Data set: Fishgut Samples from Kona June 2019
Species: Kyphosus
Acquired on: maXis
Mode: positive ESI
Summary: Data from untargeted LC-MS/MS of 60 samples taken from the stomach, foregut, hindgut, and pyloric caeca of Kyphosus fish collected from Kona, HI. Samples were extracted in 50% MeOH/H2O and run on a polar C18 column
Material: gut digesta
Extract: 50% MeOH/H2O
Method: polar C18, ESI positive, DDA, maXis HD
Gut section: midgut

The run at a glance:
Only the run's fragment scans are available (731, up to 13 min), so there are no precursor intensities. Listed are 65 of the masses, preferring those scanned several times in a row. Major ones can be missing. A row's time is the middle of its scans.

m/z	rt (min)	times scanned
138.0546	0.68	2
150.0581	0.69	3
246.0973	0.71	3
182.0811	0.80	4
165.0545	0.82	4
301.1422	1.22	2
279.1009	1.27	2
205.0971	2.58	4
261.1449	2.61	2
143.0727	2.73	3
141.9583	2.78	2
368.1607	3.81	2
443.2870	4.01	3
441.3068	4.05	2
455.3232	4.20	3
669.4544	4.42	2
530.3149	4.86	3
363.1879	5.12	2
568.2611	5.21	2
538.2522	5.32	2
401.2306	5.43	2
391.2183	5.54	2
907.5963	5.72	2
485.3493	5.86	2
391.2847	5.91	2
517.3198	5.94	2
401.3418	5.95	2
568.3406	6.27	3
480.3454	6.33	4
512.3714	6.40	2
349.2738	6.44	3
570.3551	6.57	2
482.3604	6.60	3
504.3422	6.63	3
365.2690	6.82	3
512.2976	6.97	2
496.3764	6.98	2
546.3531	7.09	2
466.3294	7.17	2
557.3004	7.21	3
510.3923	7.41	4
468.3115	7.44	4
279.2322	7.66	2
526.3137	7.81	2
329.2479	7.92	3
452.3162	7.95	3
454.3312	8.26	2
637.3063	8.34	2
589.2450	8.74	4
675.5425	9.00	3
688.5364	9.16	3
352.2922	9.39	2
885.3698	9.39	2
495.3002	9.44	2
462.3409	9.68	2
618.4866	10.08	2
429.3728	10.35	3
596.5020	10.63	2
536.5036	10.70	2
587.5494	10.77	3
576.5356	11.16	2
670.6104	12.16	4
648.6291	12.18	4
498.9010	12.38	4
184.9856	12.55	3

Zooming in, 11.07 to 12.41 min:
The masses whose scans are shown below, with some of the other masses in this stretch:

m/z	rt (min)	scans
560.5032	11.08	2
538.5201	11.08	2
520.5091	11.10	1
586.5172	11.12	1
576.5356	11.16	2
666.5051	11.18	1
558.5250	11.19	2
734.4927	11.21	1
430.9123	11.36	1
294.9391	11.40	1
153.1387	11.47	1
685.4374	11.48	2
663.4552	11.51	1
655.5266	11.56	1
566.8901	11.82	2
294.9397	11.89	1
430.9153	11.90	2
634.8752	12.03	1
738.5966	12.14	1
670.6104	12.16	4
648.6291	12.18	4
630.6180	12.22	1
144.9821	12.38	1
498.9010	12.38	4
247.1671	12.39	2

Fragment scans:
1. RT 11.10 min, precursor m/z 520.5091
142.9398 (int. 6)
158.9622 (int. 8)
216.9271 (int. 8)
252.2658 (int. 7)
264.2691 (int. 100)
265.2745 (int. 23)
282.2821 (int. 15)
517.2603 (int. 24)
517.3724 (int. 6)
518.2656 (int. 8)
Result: Fragments are those of a ceramide. Mass fits Cer 18:1;O2/16:0, C34H67NO3, as [M+H-H2O]+.
Peak assignments: m/z 264.2691 C18H34N+

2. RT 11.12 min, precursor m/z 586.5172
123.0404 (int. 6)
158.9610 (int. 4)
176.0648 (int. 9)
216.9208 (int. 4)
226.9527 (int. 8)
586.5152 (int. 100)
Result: Composition C36H69NNaO3+; not identified further. Another ion of the same compound would help confirm this.

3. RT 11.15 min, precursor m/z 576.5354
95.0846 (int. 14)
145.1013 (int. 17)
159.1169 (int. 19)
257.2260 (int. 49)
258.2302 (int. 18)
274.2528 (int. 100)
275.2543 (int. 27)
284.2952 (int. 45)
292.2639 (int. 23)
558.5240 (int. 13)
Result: Ion C37H70NO3+, likely [M+H]+ of C37H69NO3; structure open. Estimated probability 0.97.
Peak assignments: m/z 95.0846 C7H11+ | m/z 145.1013 C11H13+ | m/z 159.1169 C12H15+ | m/z 257.2260 C19H29+ | m/z 274.2528 C19H32N+ | m/z 284.2952 C18H38NO+ | m/z 292.2639 C19H34NO+ | m/z 558.5240 C37H68NO2+

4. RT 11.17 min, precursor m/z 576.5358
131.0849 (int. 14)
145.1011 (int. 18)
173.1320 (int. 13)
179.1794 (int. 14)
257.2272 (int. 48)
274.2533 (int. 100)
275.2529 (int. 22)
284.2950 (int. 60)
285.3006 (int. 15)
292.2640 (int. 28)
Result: Ion C37H70NO3+, likely [M+H]+ of C37H69NO3; structure open. Estimated probability 0.96. Likely class: Sphingolipids.
Peak assignments: m/z 131.0849 C10H11+ | m/z 145.1011 C11H13+ | m/z 173.1320 C13H17+ | m/z 179.1794 C13H23+ | m/z 257.2272 C19H29+ | m/z 274.2533 C19H32N+ | m/z 284.2950 C18H38NO+ | m/z 292.2640 C19H34NO+

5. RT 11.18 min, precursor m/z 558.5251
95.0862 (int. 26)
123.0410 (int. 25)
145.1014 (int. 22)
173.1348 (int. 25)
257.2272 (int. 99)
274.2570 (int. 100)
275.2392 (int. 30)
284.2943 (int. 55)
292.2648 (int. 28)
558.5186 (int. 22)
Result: Comes out with scan 3, and the two masses fit one molecule, C37H69NO3, as [M+H]+ there and [M+H-H2O]+ here. So this ion is probably C37H68NO2+.

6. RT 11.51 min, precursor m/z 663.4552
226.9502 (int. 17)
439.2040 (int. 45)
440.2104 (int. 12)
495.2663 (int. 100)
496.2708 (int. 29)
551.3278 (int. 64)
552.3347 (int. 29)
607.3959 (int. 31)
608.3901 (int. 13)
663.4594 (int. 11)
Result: Neutral formula C42H63O4P ([M+H]+); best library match Tris(2,4-di-tert-butylphenyl)phosphate, SMILES CC(C)(C)c1ccc(OP(=O)(Oc2ccc(C(C)(C)C)cc2C(C)(C)C)Oc2ccc(C(C)(C)C)cc2C(C)(C)C)c(C(C)(C)C)c1.
Peak assignments: m/z 439.2040 C26H32O4P+ | m/z 495.2663 C30H40O4P+ | m/z 551.3278 C34H48O4P+ | m/z 552.3347 C34H49O4P+• | m/z 663.4594 C42H64O4P+ (precursor)

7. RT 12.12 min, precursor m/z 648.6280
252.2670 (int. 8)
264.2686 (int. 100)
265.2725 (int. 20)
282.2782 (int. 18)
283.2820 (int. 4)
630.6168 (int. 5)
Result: Lipid: Cer 18:1;O2/24:1 (C42H81NO3, [M+H]+). Double-bond positions are not determined.
Peak assignments: m/z 252.2670 C17H34N+ | m/z 264.2686 C18H34N+ | m/z 282.2782 C18H36NO+ | m/z 630.6168 C42H80NO2+

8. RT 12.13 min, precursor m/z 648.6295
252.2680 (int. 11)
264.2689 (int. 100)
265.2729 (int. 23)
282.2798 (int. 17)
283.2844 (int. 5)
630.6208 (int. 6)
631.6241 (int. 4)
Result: [M+H]+ of Cer 18:1;O2/24:1, C42H81NO3 (rule-based lipid annotation).
Peak assignments: m/z 252.2680 C17H34N+ | m/z 264.2689 C18H34N+ | m/z 282.2798 C18H36NO+

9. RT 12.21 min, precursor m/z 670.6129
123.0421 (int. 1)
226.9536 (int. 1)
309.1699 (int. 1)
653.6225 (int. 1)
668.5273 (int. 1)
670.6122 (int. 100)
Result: Appears at about the same time as scan 7, and together they fit one molecule, C42H81NO3, as [M+H]+ there and [M+Na]+ here. So this ion is probably C42H81NNaO3+.

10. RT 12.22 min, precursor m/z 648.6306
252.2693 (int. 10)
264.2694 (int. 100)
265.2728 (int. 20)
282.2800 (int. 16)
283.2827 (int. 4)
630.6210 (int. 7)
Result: Cer 18:1;O2/24:1, C42H81NO3, [M+H]+; ceramide by its class-specific fragments. Double-bond positions are not determined.
Peak assignments: m/z 252.2693 C17H34N+ | m/z 264.2694 C18H34N+ | m/z 282.2800 C18H36NO+

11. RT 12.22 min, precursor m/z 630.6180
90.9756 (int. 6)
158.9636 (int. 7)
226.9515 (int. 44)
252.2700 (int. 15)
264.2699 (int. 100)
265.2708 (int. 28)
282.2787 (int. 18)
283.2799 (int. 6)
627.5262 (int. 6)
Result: Appears at about the same time as scan 7, and together they fit one molecule, C42H81NO3, as [M+H]+ there and [M+H-H2O]+ here. Level 3: Cer 18:1;O2/24:1 | C42H81NO3 | [M+H-H2O]+.
Peak assignments: m/z 282.2787 C18H36NO+

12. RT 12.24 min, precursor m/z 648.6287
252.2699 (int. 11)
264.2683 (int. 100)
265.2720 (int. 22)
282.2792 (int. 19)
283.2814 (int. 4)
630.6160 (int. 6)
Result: ceramide; Cer 18:1;O2/24:1; C42H81NO3; [M+H]+.
Peak assignments: m/z 264.2683 C18H34N+ | m/z 282.2792 C18H36NO+ | m/z 630.6160 C42H80NO2+

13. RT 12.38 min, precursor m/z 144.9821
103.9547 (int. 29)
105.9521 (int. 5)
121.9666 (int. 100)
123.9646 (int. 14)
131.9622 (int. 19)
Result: Likely inorganic or metal-containing ion. Estimated probability 0.80.

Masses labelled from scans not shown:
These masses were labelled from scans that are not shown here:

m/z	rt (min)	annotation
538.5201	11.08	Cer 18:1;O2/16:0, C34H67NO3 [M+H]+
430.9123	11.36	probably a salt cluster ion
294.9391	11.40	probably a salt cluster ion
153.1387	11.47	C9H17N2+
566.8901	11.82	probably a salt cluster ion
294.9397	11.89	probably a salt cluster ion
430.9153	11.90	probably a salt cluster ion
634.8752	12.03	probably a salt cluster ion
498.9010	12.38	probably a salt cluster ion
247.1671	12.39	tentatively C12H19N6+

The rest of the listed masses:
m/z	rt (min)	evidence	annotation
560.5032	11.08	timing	probably [M+Na]+ of the molecule that gives 538.5201 (Cer 18:1;O2/16:0)
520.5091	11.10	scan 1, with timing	probably [M+H-H2O]+ of the molecule that gives 538.5201 (Cer 18:1;O2/16:0)
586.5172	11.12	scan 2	probably C36H69NNaO3+
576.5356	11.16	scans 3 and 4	probably C37H69NO3 [M+H]+
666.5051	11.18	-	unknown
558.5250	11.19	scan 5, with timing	probably [M+H-H2O]+ of the molecule that gives 576.5356 (C37H69NO3)
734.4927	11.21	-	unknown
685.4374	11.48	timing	probably [M+Na]+ of the molecule that gives 663.4552 (putatively Tris(2,4-di-tert-butylphenyl)phosphate), usually a lab contaminant
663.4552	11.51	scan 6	putatively Tris(2,4-di-tert-butylphenyl)phosphate, C42H63O4P [M+H]+, usually a lab contaminant
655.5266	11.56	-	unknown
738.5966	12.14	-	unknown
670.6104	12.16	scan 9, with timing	probably [M+Na]+ of the molecule that gives 648.6291 (Cer 18:1;O2/24:1)
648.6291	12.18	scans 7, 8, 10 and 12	Cer 18:1;O2/24:1, C42H81NO3 [M+H]+
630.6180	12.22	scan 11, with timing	probably [M+H-H2O]+ of the molecule that gives 648.6291 (Cer 18:1;O2/24:1)
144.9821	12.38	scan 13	probably an inorganic or metal-containing ion

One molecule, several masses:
- At 11.08 min, 3 masses probably come from one molecule, Cer 18:1;O2/16:0 (C34H67NO3): 538.5201 [M+H]+, 560.5032 [M+Na]+ and 520.5091 [M+H-H2O]+.
- At 11.16 min, 2 masses probably come from one molecule, C37H69NO3: 576.5356 [M+H]+ and 558.5250 [M+H-H2O]+.
- At 11.51 min, 2 masses probably come from one molecule, putatively Tris(2,4-di-tert-butylphenyl)phosphate (C42H63O4P), usually a lab contaminant: 663.4552 [M+H]+ and 685.4374 [M+Na]+.
- At 12.18 min, 3 masses probably come from one molecule, Cer 18:1;O2/24:1 (C42H81NO3): 648.6291 [M+H]+, 670.6104 [M+Na]+ and 630.6180 [M+H-H2O]+.